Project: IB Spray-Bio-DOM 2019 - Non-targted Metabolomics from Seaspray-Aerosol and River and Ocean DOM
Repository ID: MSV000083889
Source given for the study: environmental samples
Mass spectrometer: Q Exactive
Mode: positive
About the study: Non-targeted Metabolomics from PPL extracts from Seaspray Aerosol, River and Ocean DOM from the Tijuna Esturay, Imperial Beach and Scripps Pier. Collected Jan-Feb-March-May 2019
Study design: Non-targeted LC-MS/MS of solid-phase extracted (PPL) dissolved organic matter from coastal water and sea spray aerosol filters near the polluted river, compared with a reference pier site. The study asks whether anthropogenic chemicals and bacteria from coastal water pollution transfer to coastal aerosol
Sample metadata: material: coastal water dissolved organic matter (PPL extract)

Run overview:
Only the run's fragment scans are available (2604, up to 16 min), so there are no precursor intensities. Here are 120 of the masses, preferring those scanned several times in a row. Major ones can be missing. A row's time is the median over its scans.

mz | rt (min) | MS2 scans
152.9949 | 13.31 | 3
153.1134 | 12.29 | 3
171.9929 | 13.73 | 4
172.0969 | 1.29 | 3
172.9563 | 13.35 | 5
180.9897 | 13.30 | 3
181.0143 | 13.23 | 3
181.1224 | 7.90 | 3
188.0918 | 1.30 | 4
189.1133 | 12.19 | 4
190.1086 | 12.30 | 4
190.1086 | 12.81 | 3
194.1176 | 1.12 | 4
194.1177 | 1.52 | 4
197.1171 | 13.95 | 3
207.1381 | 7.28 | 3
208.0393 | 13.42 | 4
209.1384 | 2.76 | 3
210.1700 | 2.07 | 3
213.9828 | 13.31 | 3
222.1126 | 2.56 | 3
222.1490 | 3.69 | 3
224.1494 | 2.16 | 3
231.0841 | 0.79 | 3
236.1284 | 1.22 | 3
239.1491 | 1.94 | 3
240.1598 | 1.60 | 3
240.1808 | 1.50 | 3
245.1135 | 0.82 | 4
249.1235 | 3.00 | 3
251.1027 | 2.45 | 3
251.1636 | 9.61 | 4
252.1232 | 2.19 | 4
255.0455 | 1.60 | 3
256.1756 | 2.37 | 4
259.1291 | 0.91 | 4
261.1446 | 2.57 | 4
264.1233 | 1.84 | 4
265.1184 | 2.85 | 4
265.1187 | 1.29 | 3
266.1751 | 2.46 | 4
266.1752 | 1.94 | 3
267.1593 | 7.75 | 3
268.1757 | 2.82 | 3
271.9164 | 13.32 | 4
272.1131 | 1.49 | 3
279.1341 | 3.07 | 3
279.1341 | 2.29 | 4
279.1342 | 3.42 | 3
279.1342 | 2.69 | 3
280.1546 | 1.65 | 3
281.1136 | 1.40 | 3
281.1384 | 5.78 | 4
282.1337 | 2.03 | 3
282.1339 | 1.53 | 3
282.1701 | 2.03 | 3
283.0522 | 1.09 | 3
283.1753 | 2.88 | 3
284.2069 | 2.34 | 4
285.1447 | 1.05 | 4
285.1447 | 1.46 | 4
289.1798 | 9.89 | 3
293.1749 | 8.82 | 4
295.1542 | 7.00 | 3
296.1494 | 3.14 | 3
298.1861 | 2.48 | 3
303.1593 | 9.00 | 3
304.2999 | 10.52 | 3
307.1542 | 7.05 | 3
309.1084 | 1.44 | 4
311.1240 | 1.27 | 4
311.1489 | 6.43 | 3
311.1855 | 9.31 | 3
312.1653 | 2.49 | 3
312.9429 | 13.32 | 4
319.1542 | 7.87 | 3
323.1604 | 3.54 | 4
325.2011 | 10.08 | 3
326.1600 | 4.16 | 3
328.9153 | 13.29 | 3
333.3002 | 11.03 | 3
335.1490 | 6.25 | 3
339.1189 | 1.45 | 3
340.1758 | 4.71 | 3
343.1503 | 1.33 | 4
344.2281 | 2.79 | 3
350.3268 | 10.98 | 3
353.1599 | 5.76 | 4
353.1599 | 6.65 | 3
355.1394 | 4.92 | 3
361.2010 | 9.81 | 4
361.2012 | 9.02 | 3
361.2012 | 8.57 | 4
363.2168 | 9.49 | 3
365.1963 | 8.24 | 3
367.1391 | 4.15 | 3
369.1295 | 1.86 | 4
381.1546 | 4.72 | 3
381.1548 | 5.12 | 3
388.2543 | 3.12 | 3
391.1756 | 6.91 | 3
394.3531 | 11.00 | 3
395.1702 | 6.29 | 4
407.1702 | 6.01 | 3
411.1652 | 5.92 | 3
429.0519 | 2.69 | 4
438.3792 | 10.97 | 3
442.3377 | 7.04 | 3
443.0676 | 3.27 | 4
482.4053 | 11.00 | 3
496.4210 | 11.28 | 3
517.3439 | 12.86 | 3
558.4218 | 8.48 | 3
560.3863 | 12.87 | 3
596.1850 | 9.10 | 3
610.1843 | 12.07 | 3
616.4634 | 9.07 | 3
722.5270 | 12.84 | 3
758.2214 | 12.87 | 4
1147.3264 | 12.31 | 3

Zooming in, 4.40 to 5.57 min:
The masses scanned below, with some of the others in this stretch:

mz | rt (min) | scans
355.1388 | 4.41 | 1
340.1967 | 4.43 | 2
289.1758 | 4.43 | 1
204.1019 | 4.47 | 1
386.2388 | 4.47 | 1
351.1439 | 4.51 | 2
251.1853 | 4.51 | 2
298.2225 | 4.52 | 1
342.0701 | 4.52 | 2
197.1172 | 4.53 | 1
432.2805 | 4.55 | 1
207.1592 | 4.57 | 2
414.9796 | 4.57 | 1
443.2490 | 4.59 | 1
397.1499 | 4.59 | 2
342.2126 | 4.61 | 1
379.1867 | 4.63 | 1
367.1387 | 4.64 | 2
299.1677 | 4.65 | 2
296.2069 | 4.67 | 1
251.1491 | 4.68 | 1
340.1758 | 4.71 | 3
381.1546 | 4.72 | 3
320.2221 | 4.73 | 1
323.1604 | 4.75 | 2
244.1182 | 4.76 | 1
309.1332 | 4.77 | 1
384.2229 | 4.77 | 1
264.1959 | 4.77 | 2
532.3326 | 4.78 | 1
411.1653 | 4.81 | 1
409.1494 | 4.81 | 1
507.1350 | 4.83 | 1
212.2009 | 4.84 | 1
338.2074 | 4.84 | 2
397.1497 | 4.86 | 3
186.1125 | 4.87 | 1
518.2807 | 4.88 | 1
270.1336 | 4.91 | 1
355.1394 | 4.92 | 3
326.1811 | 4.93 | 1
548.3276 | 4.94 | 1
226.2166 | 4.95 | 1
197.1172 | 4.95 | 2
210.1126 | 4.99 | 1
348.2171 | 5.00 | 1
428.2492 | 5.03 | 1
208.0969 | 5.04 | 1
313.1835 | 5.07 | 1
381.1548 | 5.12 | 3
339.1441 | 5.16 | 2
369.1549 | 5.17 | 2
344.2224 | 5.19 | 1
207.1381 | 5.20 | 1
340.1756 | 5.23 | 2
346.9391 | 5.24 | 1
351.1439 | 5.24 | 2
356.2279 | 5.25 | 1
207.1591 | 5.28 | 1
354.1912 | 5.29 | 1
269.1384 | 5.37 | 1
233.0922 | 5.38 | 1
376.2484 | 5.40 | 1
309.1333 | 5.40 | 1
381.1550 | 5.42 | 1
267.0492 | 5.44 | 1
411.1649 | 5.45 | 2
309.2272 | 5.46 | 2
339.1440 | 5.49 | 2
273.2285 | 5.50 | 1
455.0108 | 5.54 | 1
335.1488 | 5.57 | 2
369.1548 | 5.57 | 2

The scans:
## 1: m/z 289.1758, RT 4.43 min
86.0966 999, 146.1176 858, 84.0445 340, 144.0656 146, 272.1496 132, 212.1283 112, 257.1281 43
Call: Ion C13H25N2O5+, likely [M+H]+ of C13H24N2O5; structure open. (p = 0.98). Class: Carboxylic acids and derivatives.
Possible structures for C13H24N2O5 [M+H]+ (probability):
  COC(=O)C(N)CCC(=O)NC(CC(C)C)C(=O)OC (in silico), p=0.13
  not listed, p=0.87
Fragment ions:
  272.1496 C13H22NO5+
  212.1283 C11H18NO3+
  146.1176 C7H16NO2+
  144.0656 C6H10NO3+
  86.0966 C5H12N+
  84.0445 C4H6NO+

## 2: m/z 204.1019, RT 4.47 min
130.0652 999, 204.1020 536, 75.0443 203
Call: The ion is C12H14NO2+. (p = 0.99).
Fragment ions:
  204.1020 C12H14NO2+ (precursor)
  130.0652 C9H8N+
  75.0443 C3H7O2+

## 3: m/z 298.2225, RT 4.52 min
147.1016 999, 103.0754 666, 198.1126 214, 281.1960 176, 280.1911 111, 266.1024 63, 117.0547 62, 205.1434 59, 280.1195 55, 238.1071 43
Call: Ion C13H32NO6+, likely [M+NH4]+ of C13H28O6; structure open. (p = 0.96).
Fragment ions:
  281.1960 C13H29O6+
  205.1434 C10H21O4+
  147.1016 C7H15O3+
  117.0547 C5H9O3+
  103.0754 C5H11O2+

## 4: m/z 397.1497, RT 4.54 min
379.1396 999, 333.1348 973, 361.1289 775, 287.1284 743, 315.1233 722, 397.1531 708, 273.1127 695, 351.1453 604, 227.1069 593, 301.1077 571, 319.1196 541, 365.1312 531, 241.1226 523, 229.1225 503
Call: Ion C19H25O9+, likely [M+H]+ of C19H24O9; structure open. (p = 0.96).
Fragment ions:
  397.1531 C19H25O9+ (precursor)
  379.1396 C19H23O8+
  361.1289 C19H21O7+
  351.1453 C18H23O7+
  315.1233 C18H19O5+
  301.1077 C17H17O5+
  287.1284 C17H19O4+
  273.1127 C16H17O4+
  241.1226 C16H17O2+
  229.1225 C15H17O2+
  227.1069 C15H15O2+

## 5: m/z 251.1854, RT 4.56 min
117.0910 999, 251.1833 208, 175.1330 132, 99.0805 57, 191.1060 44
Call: Ion C12H27O5+, likely [M+H]+ of C12H26O5; structure open. (p = 0.99).
Fragment ions:
  251.1833 C12H27O5+ (precursor)
  175.1330 C9H19O3+
  117.0910 C6H13O2+
  99.0805 C6H11O+

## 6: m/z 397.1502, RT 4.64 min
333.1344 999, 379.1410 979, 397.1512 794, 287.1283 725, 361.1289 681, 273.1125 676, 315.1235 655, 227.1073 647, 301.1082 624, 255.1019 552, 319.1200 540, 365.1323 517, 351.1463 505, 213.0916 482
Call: Ion C19H25O9+, likely [M+H]+ of C19H24O9; structure open. (p = 0.95).
Fragment ions:
  397.1512 C19H25O9+ (precursor)
  361.1289 C19H21O7+
  333.1344 C18H21O6+
  315.1235 C18H19O5+
  301.1082 C17H17O5+
  287.1283 C17H19O4+
  273.1125 C16H17O4+
  255.1019 C16H15O3+
  227.1073 C15H15O2+
  213.0916 C14H13O2+

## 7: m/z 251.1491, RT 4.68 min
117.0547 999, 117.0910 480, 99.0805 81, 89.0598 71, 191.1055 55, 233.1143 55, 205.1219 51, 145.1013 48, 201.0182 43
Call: Ion C11H23O6+, likely [M+H]+ of C11H22O6; structure open. (p = 0.93).
Fragment ions:
  117.0910 C6H13O2+
  117.0547 C5H9O3+
  99.0805 C6H11O+
  89.0598 C4H9O2+

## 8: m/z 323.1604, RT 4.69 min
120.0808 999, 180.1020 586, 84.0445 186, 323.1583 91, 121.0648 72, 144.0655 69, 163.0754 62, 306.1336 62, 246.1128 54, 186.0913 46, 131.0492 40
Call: Ion C16H23N2O5+, likely [M+H]+ of C16H22N2O5; structure open. (p = 0.98).
Possible structures for C16H22N2O5 [M+H]+ (probability):
  COC(=O)C(N)CCC(=O)NC(Cc1ccccc1)C(=O)OC (in silico), p=0.19
  not listed, p=0.81
Fragment ions:
  323.1583 C16H23N2O5+ (precursor)
  306.1336 C16H20NO5+
  246.1128 C14H16NO3+
  186.0913 C12H12NO+
  180.1020 C10H14NO2+
  163.0754 C10H11O2+
  144.0655 C6H10NO3+
  131.0492 C9H7O+
  121.0648 C8H9O+
  120.0808 C8H10N+
  84.0445 C4H6NO+

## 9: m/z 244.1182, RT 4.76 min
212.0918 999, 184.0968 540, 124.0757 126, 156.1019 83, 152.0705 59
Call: The ion is C11H18NO5+. (p = 1.00). Class: Carboxylic acids and derivatives.
Fragment ions:
  212.0918 C10H14NO4+
  184.0968 C9H14NO3+
  156.1019 C8H14NO2+
  152.0705 C8H10NO2+
  124.0757 C7H10NO+

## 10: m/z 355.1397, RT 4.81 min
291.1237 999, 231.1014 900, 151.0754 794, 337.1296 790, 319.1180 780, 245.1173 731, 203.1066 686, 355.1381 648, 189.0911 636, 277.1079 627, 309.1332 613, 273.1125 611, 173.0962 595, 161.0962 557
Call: Ion C17H23O8+, likely [M+H]+ of C17H22O8; structure open. (p = 0.93).
Fragment ions:
  355.1381 C17H23O8+ (precursor)
  337.1296 C17H21O7+
  319.1180 C17H19O6+
  309.1332 C16H21O6+
  291.1237 C16H19O5+
  277.1079 C15H17O5+
  273.1125 C16H17O4+
  245.1173 C15H17O3+
  231.1014 C14H15O3+
  203.1066 C13H15O2+
  189.0911 C12H13O2+
  173.0962 C12H13O+
  161.0962 C11H13O+
  151.0754 C9H11O2+

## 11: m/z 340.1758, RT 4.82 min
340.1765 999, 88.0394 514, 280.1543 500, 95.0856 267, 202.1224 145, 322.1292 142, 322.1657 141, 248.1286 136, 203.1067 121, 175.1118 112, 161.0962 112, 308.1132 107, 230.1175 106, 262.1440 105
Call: The ion is C17H26NO6+. (p = 1.00).
Fragment ions:
  340.1765 C17H26NO6+ (precursor)
  322.1657 C17H24NO5+
  280.1543 C15H22NO4+
  262.1440 C15H20NO3+
  248.1286 C14H18NO3+
  230.1175 C14H16NO2+
  203.1067 C13H15O2+
  202.1224 C13H16NO+
  175.1118 C12H15O+
  161.0962 C11H13O+
  95.0856 C7H11+
  88.0394 C3H6NO2+

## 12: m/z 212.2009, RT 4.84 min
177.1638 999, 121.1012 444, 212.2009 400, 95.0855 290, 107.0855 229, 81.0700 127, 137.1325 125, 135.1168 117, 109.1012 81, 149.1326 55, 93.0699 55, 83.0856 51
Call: The ion is C13H26NO+. (p = 1.00).
Fragment ions:
  212.2009 C13H26NO+ (precursor)
  177.1638 C13H21+
  149.1326 C11H17+
  137.1325 C10H17+
  135.1168 C10H15+
  109.1012 C8H13+
  107.0855 C8H11+
  95.0855 C7H11+
  93.0699 C7H9+
  83.0856 C6H11+
  81.0700 C6H9+

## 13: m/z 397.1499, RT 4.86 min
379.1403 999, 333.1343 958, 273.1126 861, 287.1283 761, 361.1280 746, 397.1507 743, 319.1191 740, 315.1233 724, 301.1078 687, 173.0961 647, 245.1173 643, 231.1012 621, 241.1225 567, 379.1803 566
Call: Ion C19H25O9+, likely [M+H]+ of C19H24O9; structure open. (p = 0.93).
Fragment ions:
  397.1507 C19H25O9+ (precursor)
  379.1403 C19H23O8+
  361.1280 C19H21O7+
  333.1343 C18H21O6+
  315.1233 C18H19O5+
  301.1078 C17H17O5+
  287.1283 C17H19O4+
  273.1126 C16H17O4+
  245.1173 C15H17O3+
  241.1225 C16H17O2+
  231.1012 C14H15O3+
  173.0961 C12H13O+

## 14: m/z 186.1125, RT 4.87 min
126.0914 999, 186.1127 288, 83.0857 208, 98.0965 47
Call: The ion is C9H16NO3+. (p = 0.99).
Fragment ions:
  186.1127 C9H16NO3+ (precursor)
  126.0914 C7H12NO+
  98.0965 C6H12N+
  83.0857 C6H11+

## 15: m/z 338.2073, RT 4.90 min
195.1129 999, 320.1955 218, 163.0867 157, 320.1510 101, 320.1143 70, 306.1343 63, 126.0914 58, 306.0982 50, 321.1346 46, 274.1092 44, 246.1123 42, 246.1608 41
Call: The ion is C17H28N3O4+. (p = 0.91).
Fragment ions:
  246.1608 C14H20N3O+
  246.1123 C14H16NO3+
  195.1129 C10H15N2O2+
  163.0867 C9H11N2O+
  126.0914 C7H12NO+

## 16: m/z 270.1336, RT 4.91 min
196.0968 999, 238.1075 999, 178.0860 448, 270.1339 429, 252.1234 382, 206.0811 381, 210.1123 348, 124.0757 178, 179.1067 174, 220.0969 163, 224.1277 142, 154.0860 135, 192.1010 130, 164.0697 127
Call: The ion is C13H20NO5+. (p = 1.00).
Fragment ions:
  270.1339 C13H20NO5+ (precursor)
  252.1234 C13H18NO4+
  238.1075 C12H16NO4+
  224.1277 C12H18NO3+
  220.0969 C12H14NO3+
  210.1123 C11H16NO3+
  206.0811 C11H12NO3+
  196.0968 C10H14NO3+
  179.1067 C11H15O2+
  178.0860 C10H12NO2+
  154.0860 C8H12NO2+
  124.0757 C7H10NO+

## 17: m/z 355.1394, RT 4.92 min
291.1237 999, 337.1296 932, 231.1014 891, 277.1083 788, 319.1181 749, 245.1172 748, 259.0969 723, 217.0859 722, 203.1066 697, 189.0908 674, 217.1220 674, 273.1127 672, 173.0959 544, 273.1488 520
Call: Ion C17H23O8+, likely [M+H]+ of C17H22O8; structure open. (p = 0.93).
Fragment ions:
  337.1296 C17H21O7+
  319.1181 C17H19O6+
  291.1237 C16H19O5+
  273.1127 C16H17O4+
  259.0969 C15H15O4+
  245.1172 C15H17O3+
  231.1014 C14H15O3+
  217.1220 C14H17O2+
  217.0859 C13H13O3+
  203.1066 C13H15O2+
  189.0908 C12H13O2+
  173.0959 C12H13O+

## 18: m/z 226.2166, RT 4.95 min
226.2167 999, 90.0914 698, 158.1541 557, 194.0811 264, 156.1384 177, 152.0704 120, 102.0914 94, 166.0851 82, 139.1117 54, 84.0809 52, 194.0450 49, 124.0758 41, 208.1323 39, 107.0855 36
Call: The ion is C14H28NO+. (p = 0.93).
Fragment ions:
  226.2167 C14H28NO+ (precursor)
  158.1541 C9H20NO+
  156.1384 C9H18NO+
  139.1117 C9H15O+
  107.0855 C8H11+
  102.0914 C5H12NO+
  90.0914 C4H12NO+
  84.0809 C5H10N+

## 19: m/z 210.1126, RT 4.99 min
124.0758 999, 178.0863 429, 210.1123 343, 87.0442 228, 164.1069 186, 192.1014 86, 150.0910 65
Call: Ion C11H16NO3+, likely [M+H]+ of C11H15NO3; structure open. (p = 0.97).
Fragment ions:
  210.1123 C11H16NO3+ (precursor)
  192.1014 C11H14NO2+
  178.0863 C10H12NO2+
  164.1069 C10H14NO+
  150.0910 C9H12NO+
  124.0758 C7H10NO+
  87.0442 C4H7O2+

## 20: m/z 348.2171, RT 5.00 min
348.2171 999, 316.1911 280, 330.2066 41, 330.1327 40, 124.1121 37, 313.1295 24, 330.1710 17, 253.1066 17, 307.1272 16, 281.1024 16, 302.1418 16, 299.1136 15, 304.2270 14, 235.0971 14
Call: The ion is C20H30NO4+. (p = 0.98).
Fragment ions:
  348.2171 C20H30NO4+ (precursor)
  330.2066 C20H28NO3+
  316.1911 C19H26NO3+
  304.2270 C19H30NO2+
  235.0971 C13H15O4+
  124.1121 C8H14N+

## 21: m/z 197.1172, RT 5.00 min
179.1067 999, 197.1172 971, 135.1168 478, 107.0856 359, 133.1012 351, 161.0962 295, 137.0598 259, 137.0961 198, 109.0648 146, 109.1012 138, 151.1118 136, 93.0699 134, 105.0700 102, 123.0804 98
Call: C11H16O3, seen as [M+H]+. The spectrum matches Loliolide, C1(C)(C)CC(O)CC2(C)OC(=O)C=C12 (MSI level 2).
Fragment ions:
  197.1172 C11H17O3+ (precursor)
  179.1067 C11H15O2+
  161.0962 C11H13O+
  151.1118 C10H15O+
  137.0961 C9H13O+
  137.0598 C8H9O2+
  135.1168 C10H15+
  133.1012 C10H13+
  123.0804 C8H11O+
  109.1012 C8H13+
  109.0648 C7H9O+
  107.0856 C8H11+
  105.0700 C8H9+
  93.0699 C7H9+

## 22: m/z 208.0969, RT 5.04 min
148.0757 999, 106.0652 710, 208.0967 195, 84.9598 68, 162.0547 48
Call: Ion C11H14NO3+, likely [M+H]+ of C11H13NO3; structure open. (p = 0.99).
Fragment ions:
  208.0967 C11H14NO3+ (precursor)
  162.0547 C9H8NO2+
  148.0757 C9H10NO+
  106.0652 C7H8N+

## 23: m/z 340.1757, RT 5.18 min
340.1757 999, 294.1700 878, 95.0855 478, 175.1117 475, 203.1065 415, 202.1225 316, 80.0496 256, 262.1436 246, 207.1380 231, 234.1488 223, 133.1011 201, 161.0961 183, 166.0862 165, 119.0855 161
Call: Ion C17H26NO6+, likely [M+H]+ of C17H25NO6; structure open. (p = 0.96).
Fragment ions:
  340.1757 C17H26NO6+ (precursor)
  294.1700 C16H24NO4+
  262.1436 C15H20NO3+
  234.1488 C14H20NO2+
  207.1380 C13H19O2+
  203.1065 C13H15O2+
  202.1225 C13H16NO+
  175.1117 C12H15O+
  166.0862 C9H12NO2+
  161.0961 C11H13O+
  133.1011 C10H13+
  119.0855 C9H11+
  95.0855 C7H11+
  80.0496 C5H6N+

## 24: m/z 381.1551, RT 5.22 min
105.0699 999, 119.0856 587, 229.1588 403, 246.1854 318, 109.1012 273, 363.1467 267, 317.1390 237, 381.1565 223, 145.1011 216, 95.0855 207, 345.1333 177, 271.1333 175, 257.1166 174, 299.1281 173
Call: Ion C19H25O8+, likely [M+H]+ of C19H24O8; structure open. (p = 0.92).
Fragment ions:
  381.1565 C19H25O8+ (precursor)
  345.1333 C19H21O6+
  317.1390 C18H21O5+
  299.1281 C18H19O4+
  271.1333 C17H19O3+
  257.1166 C16H17O3+
  229.1588 C16H21O+
  145.1011 C11H13+
  119.0856 C9H11+
  109.1012 C8H13+
  105.0699 C8H9+
  95.0855 C7H11+

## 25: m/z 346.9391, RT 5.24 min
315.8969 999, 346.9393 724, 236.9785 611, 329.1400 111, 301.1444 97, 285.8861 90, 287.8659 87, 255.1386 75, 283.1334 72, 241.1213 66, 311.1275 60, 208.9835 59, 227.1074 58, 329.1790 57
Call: Ion C11H13Br2N2O+, likely [M+H]+ of C11H12Br2N2O; structure open. (p = 0.99). Class: Indoles and derivatives.
Fragment ions:
  346.9393 C11H13Br2N2O+ (precursor)
  315.8969 C10H8Br2NO+
  287.8659 C8H4Br2NO+
  285.8861 C9H6Br2N+
  236.9785 C10H8BrNO+•

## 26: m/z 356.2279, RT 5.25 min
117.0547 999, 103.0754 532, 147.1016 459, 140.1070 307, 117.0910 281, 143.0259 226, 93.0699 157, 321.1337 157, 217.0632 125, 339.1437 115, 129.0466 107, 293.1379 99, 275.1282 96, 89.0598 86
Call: Tentative composition C15H34NO8+. (p = 0.59).
Fragment ions:
  147.1016 C7H15O3+
  140.1070 C8H14NO+
  117.0910 C6H13O2+
  117.0547 C5H9O3+
  103.0754 C5H11O2+
  93.0699 C7H9+
  89.0598 C4H9O2+

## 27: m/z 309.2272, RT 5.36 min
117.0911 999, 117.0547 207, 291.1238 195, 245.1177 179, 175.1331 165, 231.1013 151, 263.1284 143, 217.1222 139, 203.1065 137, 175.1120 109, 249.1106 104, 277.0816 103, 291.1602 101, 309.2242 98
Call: Ion C15H33O6+, likely [M+H]+ of C15H32O6; structure open. (p = 0.98).
Fragment ions:
  309.2242 C15H33O6+ (precursor)
  175.1331 C9H19O3+
  117.0911 C6H13O2+
  117.0547 C5H9O3+

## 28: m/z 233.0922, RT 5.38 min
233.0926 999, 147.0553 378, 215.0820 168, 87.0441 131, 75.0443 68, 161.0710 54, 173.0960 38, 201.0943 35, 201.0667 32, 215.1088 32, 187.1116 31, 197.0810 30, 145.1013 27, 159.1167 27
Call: Ion C12H13N2O3+, likely [M+H]+ of C12H12N2O3; structure open. (p = 0.94).
Fragment ions:
  233.0926 C12H13N2O3+ (precursor)
  215.0820 C12H11N2O2+
  201.0667 C11H9N2O2+
  161.0710 C9H9N2O+
  147.0553 C8H7N2O+
  145.1013 C11H13+
  87.0441 C4H7O2+
  75.0443 C3H7O2+

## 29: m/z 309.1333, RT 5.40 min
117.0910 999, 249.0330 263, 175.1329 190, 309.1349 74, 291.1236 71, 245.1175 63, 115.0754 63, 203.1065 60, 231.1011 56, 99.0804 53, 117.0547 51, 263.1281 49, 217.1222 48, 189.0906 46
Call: Ion C16H21O6+, likely [M+H]+ of C16H20O6; structure open. (p = 0.86).
Fragment ions:
  309.1349 C16H21O6+ (precursor)
  291.1236 C16H19O5+
  263.1281 C15H19O4+
  245.1175 C15H17O3+
  231.1011 C14H15O3+
  217.1222 C14H17O2+
  203.1065 C13H15O2+
  189.0906 C12H13O2+
  117.0910 C6H13O2+
  117.0547 C5H9O3+
  115.0754 C6H11O2+
  99.0804 C6H11O+

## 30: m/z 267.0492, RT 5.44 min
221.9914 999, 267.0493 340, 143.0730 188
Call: Ion C12H16BrN2+, likely [M+H]+ of C12H15BrN2; structure open. (p = 0.98).
Possible structures for C12H15BrN2 [M+H]+ (probability):
  5-Bromo-DMT, CN(C)CCc1c[nH]c2ccc(Br)cc12, p=0.25
  2-(6-bromo-1H-indol-3-yl)-N,N-dimethylethanamine, CN(C)CCc1c[nH]c2cc(Br)ccc12, p=0.07
  not listed, p=0.68
Fragment ions:
  267.0493 C12H16BrN2+ (precursor)
  221.9914 C10H9BrN+
  143.0730 C10H9N+•

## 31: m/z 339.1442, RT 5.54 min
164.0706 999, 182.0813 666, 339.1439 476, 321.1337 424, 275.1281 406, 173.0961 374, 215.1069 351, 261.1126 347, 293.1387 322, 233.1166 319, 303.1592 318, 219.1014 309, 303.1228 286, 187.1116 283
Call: Ion C17H23O7+, likely [M+H]+ of C17H22O7; structure open. (p = 0.80).
Fragment ions:
  339.1439 C17H23O7+ (precursor)
  321.1337 C17H21O6+
  303.1228 C17H19O5+
  293.1387 C16H21O5+
  275.1281 C16H19O4+
  261.1126 C15H17O4+
  233.1166 C14H17O3+
  219.1014 C13H15O3+
  215.1069 C14H15O2+
  187.1116 C13H15O+
  173.0961 C12H13O+

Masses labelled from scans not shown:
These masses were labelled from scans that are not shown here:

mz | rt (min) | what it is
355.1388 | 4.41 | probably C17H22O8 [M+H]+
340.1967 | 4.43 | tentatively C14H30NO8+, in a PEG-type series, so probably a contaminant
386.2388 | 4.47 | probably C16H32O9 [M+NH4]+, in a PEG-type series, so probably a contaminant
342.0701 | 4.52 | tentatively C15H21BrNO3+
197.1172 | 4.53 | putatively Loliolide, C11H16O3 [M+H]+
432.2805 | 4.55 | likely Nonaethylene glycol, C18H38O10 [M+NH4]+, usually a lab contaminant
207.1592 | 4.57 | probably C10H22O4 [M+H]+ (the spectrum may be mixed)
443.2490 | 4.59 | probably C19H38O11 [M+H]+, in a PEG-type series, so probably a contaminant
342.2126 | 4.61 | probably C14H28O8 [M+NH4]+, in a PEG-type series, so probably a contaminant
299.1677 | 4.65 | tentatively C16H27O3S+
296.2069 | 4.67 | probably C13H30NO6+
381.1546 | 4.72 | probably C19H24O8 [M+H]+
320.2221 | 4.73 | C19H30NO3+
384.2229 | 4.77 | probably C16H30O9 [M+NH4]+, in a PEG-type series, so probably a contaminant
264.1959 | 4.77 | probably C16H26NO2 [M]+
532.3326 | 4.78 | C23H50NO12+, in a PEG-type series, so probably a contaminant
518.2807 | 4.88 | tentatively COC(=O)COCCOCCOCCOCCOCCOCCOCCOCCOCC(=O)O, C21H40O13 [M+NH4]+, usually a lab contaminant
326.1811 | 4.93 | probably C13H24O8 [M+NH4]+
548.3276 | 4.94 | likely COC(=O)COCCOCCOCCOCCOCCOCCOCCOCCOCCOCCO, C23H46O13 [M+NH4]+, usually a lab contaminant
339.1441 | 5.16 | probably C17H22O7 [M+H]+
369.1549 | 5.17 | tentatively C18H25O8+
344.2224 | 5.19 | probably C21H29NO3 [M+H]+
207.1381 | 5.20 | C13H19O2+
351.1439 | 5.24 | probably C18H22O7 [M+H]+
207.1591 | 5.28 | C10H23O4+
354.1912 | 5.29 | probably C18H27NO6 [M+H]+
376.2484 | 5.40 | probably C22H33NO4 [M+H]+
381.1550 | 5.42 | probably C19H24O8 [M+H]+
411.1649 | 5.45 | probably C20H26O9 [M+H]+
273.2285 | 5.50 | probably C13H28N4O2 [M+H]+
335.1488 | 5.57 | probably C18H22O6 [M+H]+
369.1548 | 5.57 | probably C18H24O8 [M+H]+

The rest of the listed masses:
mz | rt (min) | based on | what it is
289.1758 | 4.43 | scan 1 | probably C13H24N2O5 [M+H]+
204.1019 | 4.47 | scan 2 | C12H14NO2+
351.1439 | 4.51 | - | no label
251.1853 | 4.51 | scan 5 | probably C12H26O5 [M+H]+
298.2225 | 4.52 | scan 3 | probably C13H28O6 [M+NH4]+
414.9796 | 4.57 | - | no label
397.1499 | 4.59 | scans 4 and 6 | probably C19H24O9 [M+H]+
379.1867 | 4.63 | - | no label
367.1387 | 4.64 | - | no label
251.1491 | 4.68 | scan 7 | probably C11H22O6 [M+H]+
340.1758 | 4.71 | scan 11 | C17H26NO6+
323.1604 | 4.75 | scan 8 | probably C16H22N2O5 [M+H]+
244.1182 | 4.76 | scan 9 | C11H18NO5+
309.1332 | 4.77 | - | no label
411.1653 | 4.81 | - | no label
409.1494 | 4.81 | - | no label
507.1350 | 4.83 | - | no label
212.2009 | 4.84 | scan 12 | C13H26NO+
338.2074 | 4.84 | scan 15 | C17H28N3O4+
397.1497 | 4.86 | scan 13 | probably C19H24O9 [M+H]+
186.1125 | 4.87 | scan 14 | C9H16NO3+
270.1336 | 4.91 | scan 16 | C13H20NO5+
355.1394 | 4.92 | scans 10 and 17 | probably C17H22O8 [M+H]+
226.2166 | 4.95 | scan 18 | C14H28NO+
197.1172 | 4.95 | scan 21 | putatively Loliolide, C11H16O3 [M+H]+
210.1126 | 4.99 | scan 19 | probably C11H15NO3 [M+H]+
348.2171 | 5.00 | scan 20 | C20H30NO4+
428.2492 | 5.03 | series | probably a PEG-type polymer or detergent, one of a series with steps of C2H4O
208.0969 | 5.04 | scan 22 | probably C11H13NO3 [M+H]+
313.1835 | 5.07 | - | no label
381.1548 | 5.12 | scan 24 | probably C19H24O8 [M+H]+
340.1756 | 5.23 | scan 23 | probably C17H25NO6 [M+H]+
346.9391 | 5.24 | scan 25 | probably C11H12Br2N2O [M+H]+
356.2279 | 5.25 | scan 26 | tentatively C15H34NO8+
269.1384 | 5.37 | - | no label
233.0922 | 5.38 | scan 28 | probably C12H12N2O3 [M+H]+
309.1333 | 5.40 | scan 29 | probably C16H20O6 [M+H]+
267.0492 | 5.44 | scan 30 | probably C12H15BrN2 [M+H]+
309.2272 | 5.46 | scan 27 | probably C15H32O6 [M+H]+
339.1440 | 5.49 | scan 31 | probably C17H22O7 [M+H]+
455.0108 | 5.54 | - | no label